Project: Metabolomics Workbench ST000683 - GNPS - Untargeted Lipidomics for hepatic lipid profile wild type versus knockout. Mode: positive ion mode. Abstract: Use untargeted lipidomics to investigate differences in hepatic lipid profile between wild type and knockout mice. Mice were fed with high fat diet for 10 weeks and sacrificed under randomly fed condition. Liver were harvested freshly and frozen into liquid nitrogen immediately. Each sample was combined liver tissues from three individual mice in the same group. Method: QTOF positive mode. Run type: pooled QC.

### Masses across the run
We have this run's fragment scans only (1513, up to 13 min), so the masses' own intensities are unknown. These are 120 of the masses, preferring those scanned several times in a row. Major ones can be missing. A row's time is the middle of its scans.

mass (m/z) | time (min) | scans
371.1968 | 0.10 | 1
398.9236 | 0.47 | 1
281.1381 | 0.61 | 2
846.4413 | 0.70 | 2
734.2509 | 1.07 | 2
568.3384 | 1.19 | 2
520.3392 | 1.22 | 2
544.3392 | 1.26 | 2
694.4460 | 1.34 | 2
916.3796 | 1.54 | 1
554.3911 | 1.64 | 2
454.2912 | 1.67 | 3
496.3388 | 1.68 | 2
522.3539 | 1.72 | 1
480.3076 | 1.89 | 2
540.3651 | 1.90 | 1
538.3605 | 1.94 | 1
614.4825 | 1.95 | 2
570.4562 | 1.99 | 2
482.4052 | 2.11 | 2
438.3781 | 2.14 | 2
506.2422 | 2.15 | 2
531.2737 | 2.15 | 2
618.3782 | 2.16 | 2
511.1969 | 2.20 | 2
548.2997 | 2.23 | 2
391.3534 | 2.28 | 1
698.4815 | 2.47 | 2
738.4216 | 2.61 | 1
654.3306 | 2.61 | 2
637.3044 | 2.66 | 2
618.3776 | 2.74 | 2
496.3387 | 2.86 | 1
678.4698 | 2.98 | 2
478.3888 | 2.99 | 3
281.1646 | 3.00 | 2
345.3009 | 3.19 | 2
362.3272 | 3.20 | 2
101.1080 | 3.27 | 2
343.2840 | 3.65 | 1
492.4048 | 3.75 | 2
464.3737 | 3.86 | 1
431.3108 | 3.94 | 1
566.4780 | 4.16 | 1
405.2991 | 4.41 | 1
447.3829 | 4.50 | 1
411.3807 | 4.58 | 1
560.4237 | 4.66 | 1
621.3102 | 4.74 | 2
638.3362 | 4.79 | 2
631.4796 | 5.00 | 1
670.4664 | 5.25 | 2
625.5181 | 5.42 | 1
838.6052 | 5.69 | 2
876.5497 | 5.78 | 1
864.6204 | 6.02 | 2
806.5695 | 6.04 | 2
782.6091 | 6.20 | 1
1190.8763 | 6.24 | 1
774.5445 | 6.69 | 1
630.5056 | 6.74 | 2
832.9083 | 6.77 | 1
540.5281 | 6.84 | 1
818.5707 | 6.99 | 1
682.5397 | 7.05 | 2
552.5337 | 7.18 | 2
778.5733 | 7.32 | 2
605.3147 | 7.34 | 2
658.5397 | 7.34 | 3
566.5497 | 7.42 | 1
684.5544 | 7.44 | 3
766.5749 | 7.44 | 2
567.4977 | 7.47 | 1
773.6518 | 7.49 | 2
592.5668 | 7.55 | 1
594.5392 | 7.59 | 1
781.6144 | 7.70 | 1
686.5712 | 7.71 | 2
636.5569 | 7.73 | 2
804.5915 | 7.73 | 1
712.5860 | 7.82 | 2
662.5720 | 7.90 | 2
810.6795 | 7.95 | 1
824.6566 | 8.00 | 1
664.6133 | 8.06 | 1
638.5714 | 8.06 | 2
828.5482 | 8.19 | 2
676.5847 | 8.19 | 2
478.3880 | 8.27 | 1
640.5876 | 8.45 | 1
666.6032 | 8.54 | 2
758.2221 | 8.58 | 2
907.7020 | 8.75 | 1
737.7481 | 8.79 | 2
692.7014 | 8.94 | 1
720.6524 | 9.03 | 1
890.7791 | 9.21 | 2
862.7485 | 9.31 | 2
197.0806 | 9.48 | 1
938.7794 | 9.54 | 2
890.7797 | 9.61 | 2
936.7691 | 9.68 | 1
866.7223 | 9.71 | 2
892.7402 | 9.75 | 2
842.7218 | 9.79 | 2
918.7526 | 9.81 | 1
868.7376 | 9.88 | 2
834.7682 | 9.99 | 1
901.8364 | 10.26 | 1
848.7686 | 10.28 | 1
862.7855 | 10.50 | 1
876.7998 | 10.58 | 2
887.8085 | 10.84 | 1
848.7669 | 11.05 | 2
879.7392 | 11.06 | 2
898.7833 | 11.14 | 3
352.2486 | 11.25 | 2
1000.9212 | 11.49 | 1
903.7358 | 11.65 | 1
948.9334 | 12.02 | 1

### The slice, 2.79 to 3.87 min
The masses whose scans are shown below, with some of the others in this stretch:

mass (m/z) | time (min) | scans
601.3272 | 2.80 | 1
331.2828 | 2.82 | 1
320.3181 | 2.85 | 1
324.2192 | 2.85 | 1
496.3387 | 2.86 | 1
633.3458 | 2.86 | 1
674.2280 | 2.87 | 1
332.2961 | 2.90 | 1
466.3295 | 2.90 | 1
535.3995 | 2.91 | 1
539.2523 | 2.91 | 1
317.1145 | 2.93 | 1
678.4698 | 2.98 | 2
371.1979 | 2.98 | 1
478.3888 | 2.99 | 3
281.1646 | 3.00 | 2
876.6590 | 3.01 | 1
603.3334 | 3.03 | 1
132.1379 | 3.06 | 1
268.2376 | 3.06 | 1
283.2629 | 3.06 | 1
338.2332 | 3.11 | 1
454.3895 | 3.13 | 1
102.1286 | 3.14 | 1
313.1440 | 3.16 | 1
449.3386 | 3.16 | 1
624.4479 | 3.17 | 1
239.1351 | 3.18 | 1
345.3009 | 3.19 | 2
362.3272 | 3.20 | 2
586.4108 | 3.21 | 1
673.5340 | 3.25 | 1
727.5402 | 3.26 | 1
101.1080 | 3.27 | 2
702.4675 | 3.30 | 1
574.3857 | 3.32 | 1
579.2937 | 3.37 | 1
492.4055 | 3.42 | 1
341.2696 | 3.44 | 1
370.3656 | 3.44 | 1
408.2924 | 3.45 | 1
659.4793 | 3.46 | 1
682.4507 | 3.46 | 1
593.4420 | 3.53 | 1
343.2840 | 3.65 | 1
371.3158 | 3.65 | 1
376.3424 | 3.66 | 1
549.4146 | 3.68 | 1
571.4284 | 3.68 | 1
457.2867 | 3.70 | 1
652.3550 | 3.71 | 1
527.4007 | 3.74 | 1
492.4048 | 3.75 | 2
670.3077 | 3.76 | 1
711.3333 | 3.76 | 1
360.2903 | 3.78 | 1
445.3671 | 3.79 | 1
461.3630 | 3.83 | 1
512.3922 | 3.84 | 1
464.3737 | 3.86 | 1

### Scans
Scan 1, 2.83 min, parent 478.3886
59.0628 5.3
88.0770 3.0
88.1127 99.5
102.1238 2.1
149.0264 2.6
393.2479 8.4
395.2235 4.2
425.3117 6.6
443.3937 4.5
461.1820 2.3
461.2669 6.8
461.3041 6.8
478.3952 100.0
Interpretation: By mass alone: 88.1127 C5H14N+. Formula candidates: C29H52NO4+ 0.27.

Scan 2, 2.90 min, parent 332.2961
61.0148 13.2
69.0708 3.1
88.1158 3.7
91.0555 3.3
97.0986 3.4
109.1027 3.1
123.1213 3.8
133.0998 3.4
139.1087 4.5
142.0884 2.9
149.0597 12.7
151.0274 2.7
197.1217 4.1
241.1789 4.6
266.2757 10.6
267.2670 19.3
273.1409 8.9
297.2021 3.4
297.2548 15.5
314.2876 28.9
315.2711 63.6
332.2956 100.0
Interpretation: Ion formula probably C22H38NO+.

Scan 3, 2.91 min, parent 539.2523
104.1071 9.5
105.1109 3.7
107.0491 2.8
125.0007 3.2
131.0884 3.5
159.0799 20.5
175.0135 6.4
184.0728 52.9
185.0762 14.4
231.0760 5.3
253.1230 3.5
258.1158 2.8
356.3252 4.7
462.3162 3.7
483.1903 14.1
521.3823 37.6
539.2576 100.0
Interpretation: Precursor loses C4H8 to 483.1903. By mass alone: 104.1071 C5H14NO+. Possible markers: 104.1071 (choline).

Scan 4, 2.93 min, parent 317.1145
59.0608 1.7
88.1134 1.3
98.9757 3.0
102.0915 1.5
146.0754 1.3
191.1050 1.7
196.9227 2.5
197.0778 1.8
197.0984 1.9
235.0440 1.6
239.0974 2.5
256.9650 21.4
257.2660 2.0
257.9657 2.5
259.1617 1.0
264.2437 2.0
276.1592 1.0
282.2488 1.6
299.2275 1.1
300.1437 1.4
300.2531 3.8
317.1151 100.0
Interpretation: By mass alone: 88.1134 C5H14N+, 59.0608 C2H7N2+.

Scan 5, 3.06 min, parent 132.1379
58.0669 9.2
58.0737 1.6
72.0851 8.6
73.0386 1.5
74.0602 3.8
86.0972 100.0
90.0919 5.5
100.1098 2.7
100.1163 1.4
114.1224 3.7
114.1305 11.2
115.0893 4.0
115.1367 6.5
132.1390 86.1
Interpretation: Ion formula probably C7H18NO+. This spectrum alone may not be enough to confirm it.
Peak assignments:
132.1390 = precursor
90.0919 = C4H12NO+ (loss of C3H6)
86.0972 = C5H12N+ (loss of C2H6O)

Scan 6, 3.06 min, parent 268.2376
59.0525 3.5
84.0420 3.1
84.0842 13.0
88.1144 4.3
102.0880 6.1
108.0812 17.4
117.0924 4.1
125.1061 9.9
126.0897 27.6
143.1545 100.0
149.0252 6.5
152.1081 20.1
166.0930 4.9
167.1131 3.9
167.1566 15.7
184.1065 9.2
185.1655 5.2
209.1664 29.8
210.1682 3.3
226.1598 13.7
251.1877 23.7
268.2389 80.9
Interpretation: By mass alone: 152.1081 C9H14NO+, 143.1545 C8H19N2+, 108.0812 C7H10N+. Formula candidates: C15H30N3O+ 0.18.

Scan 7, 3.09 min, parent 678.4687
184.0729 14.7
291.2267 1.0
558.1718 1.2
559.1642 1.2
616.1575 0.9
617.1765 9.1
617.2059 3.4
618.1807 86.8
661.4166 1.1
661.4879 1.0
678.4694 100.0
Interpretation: Ion formula probably C35H69NO9P+.

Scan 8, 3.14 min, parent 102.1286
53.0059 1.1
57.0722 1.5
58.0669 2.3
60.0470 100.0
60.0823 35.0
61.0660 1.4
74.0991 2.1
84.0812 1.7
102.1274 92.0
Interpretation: Ion formula probably C6H16N+.

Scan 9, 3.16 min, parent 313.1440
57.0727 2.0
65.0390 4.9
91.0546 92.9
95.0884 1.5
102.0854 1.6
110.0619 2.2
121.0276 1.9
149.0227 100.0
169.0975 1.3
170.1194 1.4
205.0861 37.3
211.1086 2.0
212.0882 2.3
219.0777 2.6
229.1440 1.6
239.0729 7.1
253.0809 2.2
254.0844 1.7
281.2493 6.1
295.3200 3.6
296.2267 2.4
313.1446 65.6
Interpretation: [M+H]+ of C19H20O4; a weak lead is Benzyl butyl phthalate, CCCCOC(=O)c1ccccc1C(=O)OCc1ccccc1 or something close to it.
Peak assignments:
313.1446 = precursor
205.0861 = C12H13O3+ (loss of C7H8O)
149.0227 = C8H5O3+ (loss of C11H16O)
91.0546 = C7H7+
65.0390 = C5H5+

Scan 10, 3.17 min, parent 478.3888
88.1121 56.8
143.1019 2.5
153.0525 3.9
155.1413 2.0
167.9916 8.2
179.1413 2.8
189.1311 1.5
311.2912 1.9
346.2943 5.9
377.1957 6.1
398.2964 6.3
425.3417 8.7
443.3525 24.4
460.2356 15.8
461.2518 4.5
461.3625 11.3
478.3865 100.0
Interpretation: Ion formula probably C29H52NO4+.
Peak assignments:
478.3865 = precursor
461.3625 = C29H49O4+ (loss of NH3)
443.3525 = C29H47O3+ (loss of H2O + NH3)
425.3417 = C29H45O2+ (loss of 2 H2O + NH3)
346.2943 = C19H40NO4+ (loss of C10H12)
88.1121 = C5H14N+

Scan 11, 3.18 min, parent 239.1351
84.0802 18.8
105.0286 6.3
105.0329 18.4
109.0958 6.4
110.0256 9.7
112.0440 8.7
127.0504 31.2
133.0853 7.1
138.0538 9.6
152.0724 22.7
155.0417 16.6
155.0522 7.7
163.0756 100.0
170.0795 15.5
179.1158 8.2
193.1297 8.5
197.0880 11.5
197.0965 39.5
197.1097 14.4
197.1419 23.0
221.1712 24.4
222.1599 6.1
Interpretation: Precursor loses C3H6 to 197.0880. By mass alone: 84.0802 C5H10N+. Possible markers: 84.0802 (lysine or pipecolate immonium).

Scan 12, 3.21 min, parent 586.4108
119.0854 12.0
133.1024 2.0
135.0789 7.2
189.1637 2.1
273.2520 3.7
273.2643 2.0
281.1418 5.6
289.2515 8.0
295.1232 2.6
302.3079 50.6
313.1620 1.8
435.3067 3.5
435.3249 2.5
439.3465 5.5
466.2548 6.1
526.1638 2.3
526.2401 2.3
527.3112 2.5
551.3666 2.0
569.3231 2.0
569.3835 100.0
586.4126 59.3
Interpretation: Precursor loses NH3 to 569.3835. By mass alone: 119.0854 C9H11+.

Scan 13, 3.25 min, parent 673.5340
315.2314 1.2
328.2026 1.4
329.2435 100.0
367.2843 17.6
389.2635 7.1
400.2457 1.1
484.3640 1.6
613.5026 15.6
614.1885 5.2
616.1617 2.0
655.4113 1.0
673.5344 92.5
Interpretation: Formula candidates: C37H73N2O8+ 0.11.

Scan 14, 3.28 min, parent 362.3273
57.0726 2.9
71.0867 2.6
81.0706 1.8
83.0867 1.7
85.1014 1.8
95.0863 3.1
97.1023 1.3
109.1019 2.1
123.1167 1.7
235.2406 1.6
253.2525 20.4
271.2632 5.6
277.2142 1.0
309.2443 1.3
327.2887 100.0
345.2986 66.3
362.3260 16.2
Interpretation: Likely the lipid MG 17:0 (C20H40O4, [M+NH4]+).
Peak assignments:
362.3260 = precursor
345.2986 = C20H41O4+ (loss of NH3)
327.2887 = C20H39O3+ (loss of H2O + NH3)
271.2632 = C17H35O2+ (loss of C3H9NO2)
253.2525 = C17H33O+

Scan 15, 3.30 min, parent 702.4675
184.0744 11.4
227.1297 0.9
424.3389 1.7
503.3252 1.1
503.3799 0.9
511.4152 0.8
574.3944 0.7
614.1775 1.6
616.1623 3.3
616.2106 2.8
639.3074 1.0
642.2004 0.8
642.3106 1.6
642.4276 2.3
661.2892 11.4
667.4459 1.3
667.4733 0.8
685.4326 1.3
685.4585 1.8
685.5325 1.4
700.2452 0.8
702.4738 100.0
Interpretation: Ion formula probably C37H69NO9P+.

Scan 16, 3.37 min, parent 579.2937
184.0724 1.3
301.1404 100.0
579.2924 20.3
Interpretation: The ion is C32H44NaO8+. A better scan would help confirm this.
Peak assignments:
579.2924 = precursor
301.1404 = C16H22NaO4+

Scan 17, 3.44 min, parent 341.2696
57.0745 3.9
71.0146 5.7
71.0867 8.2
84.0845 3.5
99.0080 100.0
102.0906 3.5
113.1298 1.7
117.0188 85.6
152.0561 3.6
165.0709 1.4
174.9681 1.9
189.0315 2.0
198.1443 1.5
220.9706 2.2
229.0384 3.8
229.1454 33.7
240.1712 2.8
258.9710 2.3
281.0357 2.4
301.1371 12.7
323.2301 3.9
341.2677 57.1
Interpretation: [M+H]+ of C20H36O4, probably Bis(2-ethylhexyl), CCCCC(CC)COC(=O)C=CC(=O)OCC(CC)CCCC.
Peak assignments:
341.2677 = precursor
229.1454 = C12H21O4+ from *OC(=O)C=CC(=O)OCC(CC)CCCC
117.0188 = C4H5O4+
99.0080 = C4H3O3+
71.0867 = C5H11+
Candidates for C20H36O4 [M+H]+, with the chance of each:
Bis(2-ethylhexyl), CCCCC(CC)COC(=O)C=CC(=O)OCC(CC)CCCC (0.79)
other (0.21)

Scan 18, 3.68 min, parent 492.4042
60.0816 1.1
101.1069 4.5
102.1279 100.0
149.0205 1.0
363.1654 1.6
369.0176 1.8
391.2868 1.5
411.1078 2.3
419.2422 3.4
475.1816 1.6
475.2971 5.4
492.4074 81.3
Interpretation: Ion formula probably C30H54NO4+. A better scan would help confirm this.

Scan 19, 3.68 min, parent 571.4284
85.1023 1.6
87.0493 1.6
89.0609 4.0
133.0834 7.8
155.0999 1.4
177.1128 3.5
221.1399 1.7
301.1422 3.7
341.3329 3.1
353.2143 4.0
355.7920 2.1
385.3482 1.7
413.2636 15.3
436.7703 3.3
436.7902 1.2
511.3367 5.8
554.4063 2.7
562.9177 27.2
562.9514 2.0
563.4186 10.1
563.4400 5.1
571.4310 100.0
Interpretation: By mass alone: 89.0609 C4H9O2+, 85.1023 C6H13+.

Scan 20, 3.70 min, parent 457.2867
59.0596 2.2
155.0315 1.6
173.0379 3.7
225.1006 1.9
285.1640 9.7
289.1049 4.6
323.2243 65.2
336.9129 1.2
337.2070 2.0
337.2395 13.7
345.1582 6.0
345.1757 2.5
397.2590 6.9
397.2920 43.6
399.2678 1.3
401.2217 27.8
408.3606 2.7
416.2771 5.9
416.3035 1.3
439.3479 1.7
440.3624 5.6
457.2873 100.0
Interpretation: Formula candidates: C23H41N2O7+ 0.12.

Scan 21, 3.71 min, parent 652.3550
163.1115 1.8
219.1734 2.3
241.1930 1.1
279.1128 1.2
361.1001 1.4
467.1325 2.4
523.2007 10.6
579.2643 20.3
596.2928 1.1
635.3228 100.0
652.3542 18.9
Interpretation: Ion formula probably C34H56NO7P2+.
Peak assignments:
652.3542 = precursor
635.3228 = C34H53O7P2+ (loss of NH3)
579.2643 = C30H45O7P2+ (loss of C4H11N)
523.2007 = C26H37O7P2+ (loss of C8H19N)

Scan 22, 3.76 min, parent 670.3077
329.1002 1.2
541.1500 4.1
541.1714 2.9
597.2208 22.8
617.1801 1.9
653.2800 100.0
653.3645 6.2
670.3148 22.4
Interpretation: Precursor loses NH3 to 653.2800. Formula candidates: C36H45N3NaO8+ 0.25; C36H43F3N3O6+ 0.11.

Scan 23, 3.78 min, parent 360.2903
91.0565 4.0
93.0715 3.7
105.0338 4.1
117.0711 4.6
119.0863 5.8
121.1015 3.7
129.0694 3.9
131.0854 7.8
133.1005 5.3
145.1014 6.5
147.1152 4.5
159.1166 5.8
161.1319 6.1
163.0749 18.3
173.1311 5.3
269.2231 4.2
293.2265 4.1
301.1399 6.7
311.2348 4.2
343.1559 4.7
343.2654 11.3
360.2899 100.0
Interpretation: The ion is C23H38NO2+.
Peak assignments:
360.2899 = precursor
343.2654 = C23H35O2+ (loss of NH3)
311.2348 = C22H31O+
293.2265 = C22H29+
163.0749 = C10H11O2+ (loss of C13H27N)
161.1319 = C12H17+ (loss of C11H21NO2)
159.1166 = C12H15+
145.1014 = C11H13+
133.1005 = C10H13+
131.0854 = C10H11+
129.0694 = C10H9+
121.1015 = C9H13+
119.0863 = C9H11+
117.0711 = C9H9+
105.0338 = C7H5O+

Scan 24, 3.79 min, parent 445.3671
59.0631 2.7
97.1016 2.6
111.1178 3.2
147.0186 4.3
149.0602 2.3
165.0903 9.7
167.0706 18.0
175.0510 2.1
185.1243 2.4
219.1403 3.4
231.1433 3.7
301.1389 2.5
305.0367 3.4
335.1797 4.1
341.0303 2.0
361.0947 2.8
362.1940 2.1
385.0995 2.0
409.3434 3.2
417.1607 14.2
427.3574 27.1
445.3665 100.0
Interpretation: The ion is C29H49O3+.
Peak assignments:
445.3665 = precursor
427.3574 = C29H47O2+ (loss of H2O)
167.0706 = C9H11O3+
165.0903 = C10H13O2+
149.0602 = C9H9O2+
111.1178 = C8H15+
97.1016 = C7H13+
Candidates for C29H48O3 [M+H]+, with the chance of each:
b-hydroxy-4b-methyl-5a-cholest-7-ene-4a-carboxylate, CC(C)CCCC(C)C1CCC2C3=CCC4C(C)(CCC(O)C4(C)C(=O)O)C3CCC21C (0.15)
other (0.85)

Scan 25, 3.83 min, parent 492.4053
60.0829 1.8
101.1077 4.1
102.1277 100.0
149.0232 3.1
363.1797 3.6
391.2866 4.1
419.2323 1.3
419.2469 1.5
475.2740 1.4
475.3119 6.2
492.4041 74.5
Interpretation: Ion formula probably C30H54NO4+.
Peak assignments:
492.4041 = precursor
391.2866 = C24H39O4+ (loss of C6H15N)

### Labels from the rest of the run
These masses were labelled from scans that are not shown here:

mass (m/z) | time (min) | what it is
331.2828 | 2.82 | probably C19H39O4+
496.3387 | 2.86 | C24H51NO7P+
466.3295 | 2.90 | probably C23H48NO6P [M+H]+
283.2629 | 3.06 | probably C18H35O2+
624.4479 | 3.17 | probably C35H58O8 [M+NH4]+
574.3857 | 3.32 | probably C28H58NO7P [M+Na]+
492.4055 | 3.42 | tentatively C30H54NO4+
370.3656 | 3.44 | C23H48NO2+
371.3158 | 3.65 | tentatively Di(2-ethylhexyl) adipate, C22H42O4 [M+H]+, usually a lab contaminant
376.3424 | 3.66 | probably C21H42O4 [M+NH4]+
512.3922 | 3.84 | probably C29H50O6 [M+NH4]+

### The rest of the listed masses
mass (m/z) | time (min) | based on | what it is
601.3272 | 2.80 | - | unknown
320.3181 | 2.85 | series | probably a PEG-type polymer or detergent, one of a series with steps of C2H4O
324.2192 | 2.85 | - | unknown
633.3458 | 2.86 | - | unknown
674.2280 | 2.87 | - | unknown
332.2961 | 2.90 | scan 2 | tentatively C22H38NO+
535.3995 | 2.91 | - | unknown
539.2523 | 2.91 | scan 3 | unknown
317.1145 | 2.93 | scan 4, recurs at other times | unknown (perhaps background, or a peak's tail)
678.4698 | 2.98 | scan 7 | tentatively C35H69NO9P+
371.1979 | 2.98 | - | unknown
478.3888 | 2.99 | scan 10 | tentatively C29H52NO4+
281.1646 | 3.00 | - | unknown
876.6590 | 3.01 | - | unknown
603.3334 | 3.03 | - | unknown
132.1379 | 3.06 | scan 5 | tentatively C7H18NO+
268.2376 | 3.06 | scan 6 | unknown
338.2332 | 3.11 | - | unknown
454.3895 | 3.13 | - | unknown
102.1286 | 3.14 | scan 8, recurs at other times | tentatively C6H16N+ (perhaps background, or a peak's tail)
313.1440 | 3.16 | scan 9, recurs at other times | tentatively Benzyl butyl phthalate or an isomer, C19H20O4 [M+H]+, usually a lab contaminant (perhaps background, or a peak's tail)
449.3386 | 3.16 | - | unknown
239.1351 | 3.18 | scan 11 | unknown
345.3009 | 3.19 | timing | probably [M+H]+ of the molecule that gives 362.3272 (likely MG 17:0)
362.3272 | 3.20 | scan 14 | likely MG 17:0, C20H40O4 [M+NH4]+
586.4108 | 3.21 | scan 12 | unknown
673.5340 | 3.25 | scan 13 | unknown
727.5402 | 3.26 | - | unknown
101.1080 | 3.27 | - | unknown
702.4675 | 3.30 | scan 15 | tentatively C37H69NO9P+
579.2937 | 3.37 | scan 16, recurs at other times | probably C32H44NaO8+ (perhaps background, or a peak's tail)
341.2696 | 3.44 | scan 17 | likely Bis(2-ethylhexyl), C20H36O4 [M+H]+, usually a lab contaminant
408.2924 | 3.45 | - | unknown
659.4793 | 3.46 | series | probably a PEG-type polymer or detergent, one of a series with steps of C2H4O
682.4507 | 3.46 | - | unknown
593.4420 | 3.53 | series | probably a PEG-type polymer or detergent, one of a series with steps of C2H4O
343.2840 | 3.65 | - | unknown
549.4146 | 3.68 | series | probably a PEG-type polymer or detergent, one of a series with steps of C2H4O
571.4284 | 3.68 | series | probably a PEG-type polymer or detergent, one of a series with steps of C2H4O
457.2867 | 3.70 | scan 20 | unknown
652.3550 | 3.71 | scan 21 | tentatively C34H56NO7P2+
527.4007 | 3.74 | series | probably a PEG-type polymer or detergent, one of a series with steps of C2H4O
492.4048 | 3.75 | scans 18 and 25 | tentatively C30H54NO4+
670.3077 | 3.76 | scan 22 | unknown
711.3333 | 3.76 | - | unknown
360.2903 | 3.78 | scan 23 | C23H38NO2+
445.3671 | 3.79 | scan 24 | C29H49O3+
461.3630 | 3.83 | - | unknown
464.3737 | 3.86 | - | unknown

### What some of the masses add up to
- At 3.20 min, 2 masses probably come from one molecule, likely MG 17:0 (C20H40O4): 362.3272 [M+NH4]+ and 345.3009 [M+H]+.